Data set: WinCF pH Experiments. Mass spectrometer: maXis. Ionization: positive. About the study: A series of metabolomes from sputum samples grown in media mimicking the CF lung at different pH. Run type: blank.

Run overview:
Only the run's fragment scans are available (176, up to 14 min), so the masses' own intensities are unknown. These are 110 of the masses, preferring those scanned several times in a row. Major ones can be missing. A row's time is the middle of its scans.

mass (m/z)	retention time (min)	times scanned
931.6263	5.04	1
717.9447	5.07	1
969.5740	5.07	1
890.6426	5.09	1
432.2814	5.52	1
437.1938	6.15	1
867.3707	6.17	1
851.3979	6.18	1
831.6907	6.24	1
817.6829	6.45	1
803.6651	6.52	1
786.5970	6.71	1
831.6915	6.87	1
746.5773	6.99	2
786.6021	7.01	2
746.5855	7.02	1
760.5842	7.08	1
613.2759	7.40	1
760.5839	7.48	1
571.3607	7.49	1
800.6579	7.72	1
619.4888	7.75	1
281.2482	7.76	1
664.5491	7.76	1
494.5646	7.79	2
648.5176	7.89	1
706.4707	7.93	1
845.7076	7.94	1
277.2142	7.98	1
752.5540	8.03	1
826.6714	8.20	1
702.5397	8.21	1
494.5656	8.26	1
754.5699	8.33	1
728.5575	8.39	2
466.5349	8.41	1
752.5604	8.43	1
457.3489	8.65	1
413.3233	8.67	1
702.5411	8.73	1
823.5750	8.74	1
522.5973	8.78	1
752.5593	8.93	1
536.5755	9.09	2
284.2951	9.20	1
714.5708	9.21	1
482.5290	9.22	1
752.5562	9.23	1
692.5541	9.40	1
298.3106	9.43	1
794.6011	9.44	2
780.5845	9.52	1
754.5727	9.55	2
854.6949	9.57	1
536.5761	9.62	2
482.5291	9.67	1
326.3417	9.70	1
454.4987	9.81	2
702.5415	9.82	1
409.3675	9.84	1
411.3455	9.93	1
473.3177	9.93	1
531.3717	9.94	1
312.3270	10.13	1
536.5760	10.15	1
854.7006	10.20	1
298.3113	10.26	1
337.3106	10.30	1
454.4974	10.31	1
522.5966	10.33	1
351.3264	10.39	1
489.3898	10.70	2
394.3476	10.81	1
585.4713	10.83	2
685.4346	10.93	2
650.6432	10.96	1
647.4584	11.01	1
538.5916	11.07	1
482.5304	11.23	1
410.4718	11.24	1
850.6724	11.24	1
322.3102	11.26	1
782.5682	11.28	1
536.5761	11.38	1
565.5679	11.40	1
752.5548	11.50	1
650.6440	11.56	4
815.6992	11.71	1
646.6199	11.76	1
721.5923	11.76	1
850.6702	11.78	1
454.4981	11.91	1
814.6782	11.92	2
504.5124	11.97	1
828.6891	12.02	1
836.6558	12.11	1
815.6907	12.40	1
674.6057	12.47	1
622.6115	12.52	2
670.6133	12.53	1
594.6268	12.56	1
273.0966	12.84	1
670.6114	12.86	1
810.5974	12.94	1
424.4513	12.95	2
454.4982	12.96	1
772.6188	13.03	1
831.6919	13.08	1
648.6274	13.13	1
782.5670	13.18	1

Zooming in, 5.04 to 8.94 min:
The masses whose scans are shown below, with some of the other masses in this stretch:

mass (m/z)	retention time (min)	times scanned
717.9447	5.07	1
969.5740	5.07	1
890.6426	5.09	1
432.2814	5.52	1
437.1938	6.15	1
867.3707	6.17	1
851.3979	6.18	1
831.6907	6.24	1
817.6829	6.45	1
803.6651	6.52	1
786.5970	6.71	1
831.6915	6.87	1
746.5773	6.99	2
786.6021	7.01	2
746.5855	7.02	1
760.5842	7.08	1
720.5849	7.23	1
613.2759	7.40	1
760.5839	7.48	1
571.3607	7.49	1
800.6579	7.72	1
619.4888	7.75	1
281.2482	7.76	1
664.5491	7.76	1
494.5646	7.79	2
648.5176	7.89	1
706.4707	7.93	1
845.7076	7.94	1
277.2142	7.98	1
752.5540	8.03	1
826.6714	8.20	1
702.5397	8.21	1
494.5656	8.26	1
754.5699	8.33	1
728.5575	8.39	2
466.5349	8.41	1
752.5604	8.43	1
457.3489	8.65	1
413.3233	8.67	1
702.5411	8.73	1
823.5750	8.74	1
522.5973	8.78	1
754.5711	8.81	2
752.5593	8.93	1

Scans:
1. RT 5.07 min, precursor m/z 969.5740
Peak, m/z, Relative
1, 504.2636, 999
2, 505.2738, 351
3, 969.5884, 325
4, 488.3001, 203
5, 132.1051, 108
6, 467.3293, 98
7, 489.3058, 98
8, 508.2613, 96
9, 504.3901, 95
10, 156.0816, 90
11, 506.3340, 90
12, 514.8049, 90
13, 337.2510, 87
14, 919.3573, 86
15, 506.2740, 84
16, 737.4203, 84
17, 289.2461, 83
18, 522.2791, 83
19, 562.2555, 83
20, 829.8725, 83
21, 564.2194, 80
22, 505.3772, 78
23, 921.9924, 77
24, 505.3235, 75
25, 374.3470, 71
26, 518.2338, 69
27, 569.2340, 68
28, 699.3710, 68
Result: Tentative composition C52H86KN2O12+. This ion alone may not settle the call. (p = 0.63).
Peak assignments: 969.5884 C52H86KN2O12+ precursor | 564.2194 C26H39KNO10+ | 562.2555 C31H41KNO6+ | 506.3340 C25H48NO9+ | 504.3901 C27H54NO7+ | 504.2636 C33H39KNO+ | 156.0816 C11H10N+

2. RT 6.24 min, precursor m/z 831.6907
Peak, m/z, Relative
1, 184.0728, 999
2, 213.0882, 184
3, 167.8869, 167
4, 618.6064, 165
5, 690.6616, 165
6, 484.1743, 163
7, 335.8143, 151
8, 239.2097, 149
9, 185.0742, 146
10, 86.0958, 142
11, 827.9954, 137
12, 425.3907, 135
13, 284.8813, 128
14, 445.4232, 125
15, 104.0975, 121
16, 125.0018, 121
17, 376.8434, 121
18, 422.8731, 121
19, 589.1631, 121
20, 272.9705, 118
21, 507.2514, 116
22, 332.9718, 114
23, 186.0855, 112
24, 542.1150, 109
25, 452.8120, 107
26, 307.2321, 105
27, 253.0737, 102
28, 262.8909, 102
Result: Tentative composition C47H96N2O7P+. This scan alone may not settle the call.

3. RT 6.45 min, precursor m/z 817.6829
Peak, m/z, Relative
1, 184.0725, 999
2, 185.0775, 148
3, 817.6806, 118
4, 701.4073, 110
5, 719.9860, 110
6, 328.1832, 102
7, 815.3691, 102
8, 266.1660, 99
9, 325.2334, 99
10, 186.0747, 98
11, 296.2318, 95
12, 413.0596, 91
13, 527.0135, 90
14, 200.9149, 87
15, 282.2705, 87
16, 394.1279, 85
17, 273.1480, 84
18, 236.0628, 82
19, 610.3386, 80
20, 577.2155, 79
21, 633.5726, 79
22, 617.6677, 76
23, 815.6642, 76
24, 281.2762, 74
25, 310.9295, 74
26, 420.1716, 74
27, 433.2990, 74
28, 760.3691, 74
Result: Tentatively the lipid SM 41:1;O3 (C46H93N2O7P, [M+H]+). This scan alone may not settle the call. (p = 0.68).
Peak assignments: 817.6806 C46H94N2O7P+ precursor | 633.5726 C36H78N2O4P+ | 617.6677 C42H85N2+ | 273.1480 C17H21O3+

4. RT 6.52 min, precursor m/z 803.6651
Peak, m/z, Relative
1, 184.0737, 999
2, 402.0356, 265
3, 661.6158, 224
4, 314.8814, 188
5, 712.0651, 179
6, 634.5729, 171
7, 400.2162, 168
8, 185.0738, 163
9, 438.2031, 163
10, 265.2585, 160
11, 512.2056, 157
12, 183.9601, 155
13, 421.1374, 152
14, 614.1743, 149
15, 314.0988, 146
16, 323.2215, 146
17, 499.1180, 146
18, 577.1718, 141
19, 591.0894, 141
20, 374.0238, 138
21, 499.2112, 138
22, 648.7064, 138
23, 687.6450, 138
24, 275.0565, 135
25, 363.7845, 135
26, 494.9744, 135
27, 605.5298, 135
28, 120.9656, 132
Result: Tentative composition C45H92N2O7P+.

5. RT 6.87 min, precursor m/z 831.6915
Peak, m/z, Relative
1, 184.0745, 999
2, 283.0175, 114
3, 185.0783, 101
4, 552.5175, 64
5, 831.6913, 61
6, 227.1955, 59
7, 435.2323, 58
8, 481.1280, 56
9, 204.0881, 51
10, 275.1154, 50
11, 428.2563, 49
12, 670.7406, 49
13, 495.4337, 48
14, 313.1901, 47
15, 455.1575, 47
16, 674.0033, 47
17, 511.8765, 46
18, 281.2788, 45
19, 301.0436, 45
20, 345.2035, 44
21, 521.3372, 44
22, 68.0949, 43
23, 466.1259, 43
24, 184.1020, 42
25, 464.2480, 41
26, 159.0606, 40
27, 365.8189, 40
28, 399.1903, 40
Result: Tentative composition C47H96N2O7P+. This scan alone may not settle the call. (p = 0.74).
Peak assignments: 831.6913 C47H96N2O7P+ precursor | 521.3372 C25H50N2O7P+ | 275.1154 C11H20N2O4P+

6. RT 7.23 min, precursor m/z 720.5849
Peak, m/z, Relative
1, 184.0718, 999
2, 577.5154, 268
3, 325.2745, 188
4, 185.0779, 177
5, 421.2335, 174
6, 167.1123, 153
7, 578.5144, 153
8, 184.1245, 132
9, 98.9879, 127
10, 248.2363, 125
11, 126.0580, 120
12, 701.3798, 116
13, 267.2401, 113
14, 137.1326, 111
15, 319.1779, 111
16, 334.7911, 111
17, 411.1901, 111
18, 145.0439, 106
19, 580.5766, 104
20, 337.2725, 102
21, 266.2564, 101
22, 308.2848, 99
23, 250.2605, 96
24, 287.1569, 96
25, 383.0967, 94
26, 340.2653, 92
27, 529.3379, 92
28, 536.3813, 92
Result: Tentative composition C40H83NO7P+. This scan alone may not settle the call. (p = 0.59).
Peak assignments: 577.5154 C37H69O4+ | 340.2653 C23H34NO+ | 337.2725 C21H37O3+ | 325.2745 C20H37O3+ | 248.2363 C17H30N+ | 137.1326 C10H17+

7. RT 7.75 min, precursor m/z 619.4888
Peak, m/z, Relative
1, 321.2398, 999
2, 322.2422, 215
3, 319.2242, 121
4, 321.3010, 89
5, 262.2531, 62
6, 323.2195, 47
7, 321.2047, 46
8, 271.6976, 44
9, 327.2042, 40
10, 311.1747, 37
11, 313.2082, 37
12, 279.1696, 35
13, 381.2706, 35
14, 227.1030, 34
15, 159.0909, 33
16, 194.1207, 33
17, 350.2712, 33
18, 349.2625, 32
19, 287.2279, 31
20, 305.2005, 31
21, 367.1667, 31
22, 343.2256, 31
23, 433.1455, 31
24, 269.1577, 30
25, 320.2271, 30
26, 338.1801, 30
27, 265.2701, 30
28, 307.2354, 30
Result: Tentative composition C38H67O6+. This scan alone may not settle the call.

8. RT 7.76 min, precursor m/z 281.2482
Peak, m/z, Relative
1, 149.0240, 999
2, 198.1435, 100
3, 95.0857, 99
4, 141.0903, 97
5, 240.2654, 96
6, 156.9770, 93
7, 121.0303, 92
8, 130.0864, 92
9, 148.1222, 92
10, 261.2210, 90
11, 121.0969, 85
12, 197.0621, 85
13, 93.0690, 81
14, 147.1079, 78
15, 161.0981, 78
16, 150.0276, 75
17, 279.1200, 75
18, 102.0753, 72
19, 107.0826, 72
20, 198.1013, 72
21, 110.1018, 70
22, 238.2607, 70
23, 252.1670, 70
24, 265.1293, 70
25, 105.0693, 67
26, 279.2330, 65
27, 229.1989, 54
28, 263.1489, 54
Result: Tentative composition C18H33O2+. Much of the strong signal is not assigned to this ion.

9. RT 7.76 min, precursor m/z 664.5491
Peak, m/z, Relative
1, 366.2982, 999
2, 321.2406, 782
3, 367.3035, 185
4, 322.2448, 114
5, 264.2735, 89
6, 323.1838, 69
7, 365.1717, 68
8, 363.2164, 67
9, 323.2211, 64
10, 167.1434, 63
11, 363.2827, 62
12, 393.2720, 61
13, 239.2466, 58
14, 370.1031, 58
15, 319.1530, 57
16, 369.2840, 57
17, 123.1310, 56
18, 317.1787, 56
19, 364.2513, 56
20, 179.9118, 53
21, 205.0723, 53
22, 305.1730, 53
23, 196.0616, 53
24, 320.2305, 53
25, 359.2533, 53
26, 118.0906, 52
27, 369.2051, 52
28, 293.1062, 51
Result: Tentative composition C40H74NO6+. (p = 0.57).
Peak assignments: 366.2982 C22H40NO3+ | 363.2164 C21H31O5+ | 323.2211 C19H31O4+ | 323.1838 C18H27O5+ | 321.2406 C20H33O3+ | 319.1530 C18H23O5+ | 305.1730 C18H25O4+ | 167.1434 C11H19O+

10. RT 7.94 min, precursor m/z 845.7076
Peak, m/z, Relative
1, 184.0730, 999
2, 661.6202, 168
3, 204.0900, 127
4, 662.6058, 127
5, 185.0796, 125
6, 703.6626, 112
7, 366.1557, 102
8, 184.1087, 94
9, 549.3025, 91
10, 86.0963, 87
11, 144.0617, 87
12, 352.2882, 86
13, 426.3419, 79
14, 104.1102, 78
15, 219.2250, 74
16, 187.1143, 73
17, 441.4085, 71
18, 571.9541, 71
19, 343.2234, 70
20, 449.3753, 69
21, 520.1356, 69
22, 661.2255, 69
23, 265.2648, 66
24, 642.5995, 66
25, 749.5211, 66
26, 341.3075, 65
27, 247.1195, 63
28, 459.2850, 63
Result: Probably PC O-40:2, C48H94NO7P, as [M+NH4]+. (p = 0.74).
Peak assignments: 662.6058 C42H80NO4+ | 661.6202 C42H81N2O3+ | 441.4085 C31H53O+ | 265.2648 C17H33N2+ | 247.1195 C10H20N2O3P+ | 185.0796 C9H13O4+ | 184.1087 C6H19NO3P+ | 86.0963 C5H12N+

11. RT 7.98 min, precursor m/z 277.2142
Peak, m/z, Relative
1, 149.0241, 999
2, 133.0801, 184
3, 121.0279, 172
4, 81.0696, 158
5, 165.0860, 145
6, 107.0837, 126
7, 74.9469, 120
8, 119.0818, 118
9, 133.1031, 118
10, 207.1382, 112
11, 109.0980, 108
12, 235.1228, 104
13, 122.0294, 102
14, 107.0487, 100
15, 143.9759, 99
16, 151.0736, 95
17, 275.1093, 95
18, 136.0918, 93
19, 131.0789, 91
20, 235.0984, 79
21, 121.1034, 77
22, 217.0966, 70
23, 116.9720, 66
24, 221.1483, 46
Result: Tentative composition C18H29O2+. This scan alone may not settle the call. Much of the strong signal is not assigned to this ion.

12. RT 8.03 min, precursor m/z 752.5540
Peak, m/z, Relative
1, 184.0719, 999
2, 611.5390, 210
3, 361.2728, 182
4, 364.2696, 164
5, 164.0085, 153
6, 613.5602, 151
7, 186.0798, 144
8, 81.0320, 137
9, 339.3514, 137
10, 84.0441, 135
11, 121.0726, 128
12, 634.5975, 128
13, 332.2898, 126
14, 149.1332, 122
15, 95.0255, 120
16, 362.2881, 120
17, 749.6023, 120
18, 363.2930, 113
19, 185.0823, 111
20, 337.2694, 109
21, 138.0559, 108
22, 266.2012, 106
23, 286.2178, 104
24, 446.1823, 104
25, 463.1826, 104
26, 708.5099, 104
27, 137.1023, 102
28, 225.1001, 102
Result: Tentative composition C43H79NO7P+. This scan alone may not settle the call. (p = 0.59).
Peak assignments: 708.5099 C41H73O7P+• | 611.5390 C41H71O3+ | 363.2930 C26H37N+• | 361.2728 C23H37O3+ | 286.2178 C19H28NO+ | 225.1001 C11H15NO4+• | 185.0823 C12H11NO+• | 149.1332 C11H17+ | 84.0441 C4H6NO+

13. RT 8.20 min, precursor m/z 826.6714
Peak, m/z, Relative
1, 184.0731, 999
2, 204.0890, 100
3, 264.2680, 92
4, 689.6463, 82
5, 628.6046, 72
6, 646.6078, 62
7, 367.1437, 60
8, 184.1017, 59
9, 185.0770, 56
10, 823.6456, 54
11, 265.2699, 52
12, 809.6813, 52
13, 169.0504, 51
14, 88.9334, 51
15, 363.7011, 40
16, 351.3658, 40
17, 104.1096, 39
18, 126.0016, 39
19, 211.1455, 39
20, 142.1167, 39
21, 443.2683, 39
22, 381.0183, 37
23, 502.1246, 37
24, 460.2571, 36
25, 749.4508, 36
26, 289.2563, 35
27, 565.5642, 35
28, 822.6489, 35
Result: Tentatively the lipid PC O-40:3 (C48H92NO7P, [M+H]+). (p = 0.57).
Peak assignments: 689.6463 C45H85O4+ | 628.6046 C42H78NO2+ | 264.2680 C18H34N+ | 169.0504 C8H9O4+

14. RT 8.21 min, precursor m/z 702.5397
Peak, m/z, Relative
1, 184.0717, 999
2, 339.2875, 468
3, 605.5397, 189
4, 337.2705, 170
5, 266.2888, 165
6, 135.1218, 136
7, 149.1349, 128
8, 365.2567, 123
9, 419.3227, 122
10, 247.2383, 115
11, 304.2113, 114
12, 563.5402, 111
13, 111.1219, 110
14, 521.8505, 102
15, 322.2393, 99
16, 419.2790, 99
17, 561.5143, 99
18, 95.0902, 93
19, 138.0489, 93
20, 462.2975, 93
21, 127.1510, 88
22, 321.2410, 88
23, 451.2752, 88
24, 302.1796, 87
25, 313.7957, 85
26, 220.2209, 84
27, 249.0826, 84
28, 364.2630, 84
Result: Tentative composition C39H77NO7P+. This scan alone may not settle the call. (p = 0.67).
Peak assignments: 605.5397 C38H71NO4+• | 563.5402 C37H71O3+ | 462.2975 C23H45NO6P+ | 365.2567 C21H35NO4+• | 339.2875 C21H39O3+ | 322.2393 C19H32NO3+ | 321.2410 C20H33O3+

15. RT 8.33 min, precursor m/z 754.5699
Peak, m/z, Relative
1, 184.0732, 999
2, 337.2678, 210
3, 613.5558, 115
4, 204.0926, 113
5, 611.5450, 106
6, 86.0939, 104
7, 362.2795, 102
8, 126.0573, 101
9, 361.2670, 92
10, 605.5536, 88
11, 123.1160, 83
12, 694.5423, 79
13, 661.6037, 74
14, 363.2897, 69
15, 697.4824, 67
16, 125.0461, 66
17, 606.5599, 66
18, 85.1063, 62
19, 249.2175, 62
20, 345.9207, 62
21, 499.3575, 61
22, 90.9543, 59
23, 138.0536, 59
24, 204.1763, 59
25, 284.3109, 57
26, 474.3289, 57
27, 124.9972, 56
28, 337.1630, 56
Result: By mass alone: 123.1160 C9H15+.

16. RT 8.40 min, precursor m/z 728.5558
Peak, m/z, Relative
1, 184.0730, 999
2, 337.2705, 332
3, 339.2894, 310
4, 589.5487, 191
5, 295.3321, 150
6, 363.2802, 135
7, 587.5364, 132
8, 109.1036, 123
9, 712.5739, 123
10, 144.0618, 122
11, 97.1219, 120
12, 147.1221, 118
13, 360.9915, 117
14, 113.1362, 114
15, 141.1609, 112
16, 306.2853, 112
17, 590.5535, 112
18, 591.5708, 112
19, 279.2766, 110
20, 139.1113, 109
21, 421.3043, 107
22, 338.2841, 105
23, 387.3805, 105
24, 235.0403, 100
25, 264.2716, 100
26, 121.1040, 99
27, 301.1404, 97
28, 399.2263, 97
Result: Ion formula C41H79NO7P+; adduct and structure open. (p = 0.93). Class: Glycerophospholipids. This scan alone may not settle the call.
Peak assignments: 591.5708 C39H75O3+ | 587.5364 C39H71O3+ | 399.2263 C21H36O5P+ | 387.3805 C24H51O3+ | 339.2894 C21H39O3+ | 338.2841 C24H36N+ | 301.1404 C11H26O7P+ | 139.1113 C9H15O+

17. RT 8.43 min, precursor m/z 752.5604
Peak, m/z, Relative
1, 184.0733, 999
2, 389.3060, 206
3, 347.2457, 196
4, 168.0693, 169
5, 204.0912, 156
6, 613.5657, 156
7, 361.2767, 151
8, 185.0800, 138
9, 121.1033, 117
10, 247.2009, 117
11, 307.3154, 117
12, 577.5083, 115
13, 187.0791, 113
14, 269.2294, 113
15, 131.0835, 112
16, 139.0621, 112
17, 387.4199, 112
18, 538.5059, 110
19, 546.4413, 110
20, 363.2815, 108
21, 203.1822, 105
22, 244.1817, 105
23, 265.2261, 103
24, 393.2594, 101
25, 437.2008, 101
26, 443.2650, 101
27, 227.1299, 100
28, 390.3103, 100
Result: Tentative composition C43H79NO7P+. (p = 0.83).
Peak assignments: 393.2594 C30H33+ | 389.3060 C25H41O3+ | 361.2767 C26H35N+• | 347.2457 C21H33NO3+• | 185.0800 C9H13O4+ | 139.0621 C7H9NO2+•

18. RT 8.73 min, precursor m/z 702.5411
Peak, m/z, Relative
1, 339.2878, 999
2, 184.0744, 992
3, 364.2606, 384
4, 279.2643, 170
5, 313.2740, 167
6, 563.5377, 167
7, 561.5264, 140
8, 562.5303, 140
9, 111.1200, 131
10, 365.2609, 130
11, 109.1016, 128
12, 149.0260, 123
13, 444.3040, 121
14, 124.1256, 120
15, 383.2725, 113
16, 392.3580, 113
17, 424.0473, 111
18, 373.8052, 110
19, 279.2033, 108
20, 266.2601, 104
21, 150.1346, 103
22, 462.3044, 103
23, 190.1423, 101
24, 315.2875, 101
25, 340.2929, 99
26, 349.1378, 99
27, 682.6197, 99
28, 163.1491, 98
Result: Tentative composition C39H77NO7P+. (p = 0.79).
Peak assignments: 563.5377 C37H71O3+ | 562.5303 C33H73NO3P+ | 561.5264 C37H69O3+ | 339.2878 C21H39O3+ | 315.2875 C19H39O3+ | 313.2740 C19H37O3+ | 190.1423 C9H20NO3+ | 109.1016 C8H13+

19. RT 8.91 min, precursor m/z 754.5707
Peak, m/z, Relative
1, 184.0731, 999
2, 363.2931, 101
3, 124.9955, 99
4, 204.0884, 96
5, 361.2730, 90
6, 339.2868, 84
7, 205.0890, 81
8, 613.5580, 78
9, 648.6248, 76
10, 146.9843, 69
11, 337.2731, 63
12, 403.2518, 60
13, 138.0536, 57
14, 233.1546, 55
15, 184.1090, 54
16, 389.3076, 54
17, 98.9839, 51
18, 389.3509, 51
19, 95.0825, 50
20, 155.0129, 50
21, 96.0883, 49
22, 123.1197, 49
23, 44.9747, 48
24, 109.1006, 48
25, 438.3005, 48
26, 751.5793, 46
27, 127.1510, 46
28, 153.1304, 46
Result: Tentative composition C43H81NO7P+. (p = 0.74).
Peak assignments: 613.5580 C41H73O3+ | 363.2931 C26H37N+• | 361.2730 C23H37O3+ | 339.2868 C21H39O3+ | 337.2731 C21H37O3+ | 233.1546 C15H21O2+ | 184.1090 C6H19NO3P+ | 146.9843 C4H4O4P+ | 109.1006 C8H13+ | 98.9839 H4O4P+

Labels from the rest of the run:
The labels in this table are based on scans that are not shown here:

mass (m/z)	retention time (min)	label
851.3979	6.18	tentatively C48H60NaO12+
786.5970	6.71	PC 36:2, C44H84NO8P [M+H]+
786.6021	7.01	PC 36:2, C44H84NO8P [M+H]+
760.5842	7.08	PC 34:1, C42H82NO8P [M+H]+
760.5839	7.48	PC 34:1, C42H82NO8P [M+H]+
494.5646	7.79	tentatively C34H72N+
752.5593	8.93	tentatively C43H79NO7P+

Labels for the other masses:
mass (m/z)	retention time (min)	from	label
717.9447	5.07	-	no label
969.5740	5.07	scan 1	tentatively C52H86KN2O12+
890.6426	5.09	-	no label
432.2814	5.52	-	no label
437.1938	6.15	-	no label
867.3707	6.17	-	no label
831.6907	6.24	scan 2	tentatively C47H96N2O7P+
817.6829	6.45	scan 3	tentatively SM 41:1;O3, C46H93N2O7P [M+H]+
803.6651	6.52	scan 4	tentatively C45H92N2O7P+
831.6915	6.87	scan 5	tentatively C47H96N2O7P+
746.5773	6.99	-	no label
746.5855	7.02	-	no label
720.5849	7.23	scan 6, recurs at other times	tentatively C40H83NO7P+ (perhaps background, or a peak's tail)
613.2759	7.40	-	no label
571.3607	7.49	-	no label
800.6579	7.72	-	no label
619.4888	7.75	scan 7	tentatively C38H67O6+
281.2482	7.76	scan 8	tentatively C18H33O2+ (the spectrum may be mixed)
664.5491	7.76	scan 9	tentatively C40H74NO6+
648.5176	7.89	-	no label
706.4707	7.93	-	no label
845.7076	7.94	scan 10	likely PC O-40:2, C48H94NO7P [M+NH4]+
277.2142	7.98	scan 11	tentatively C18H29O2+ (the spectrum may be mixed)
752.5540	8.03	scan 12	tentatively C43H79NO7P+
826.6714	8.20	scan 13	tentatively PC O-40:3, C48H92NO7P [M+H]+
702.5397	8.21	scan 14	tentatively C39H77NO7P+
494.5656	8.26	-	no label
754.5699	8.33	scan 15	no label
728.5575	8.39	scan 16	probably C41H79NO7P+
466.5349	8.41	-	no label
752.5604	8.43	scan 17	tentatively C43H79NO7P+
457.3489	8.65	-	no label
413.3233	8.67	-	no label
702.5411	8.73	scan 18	tentatively C39H77NO7P+
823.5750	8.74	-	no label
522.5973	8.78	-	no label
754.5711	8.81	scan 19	tentatively C43H81NO7P+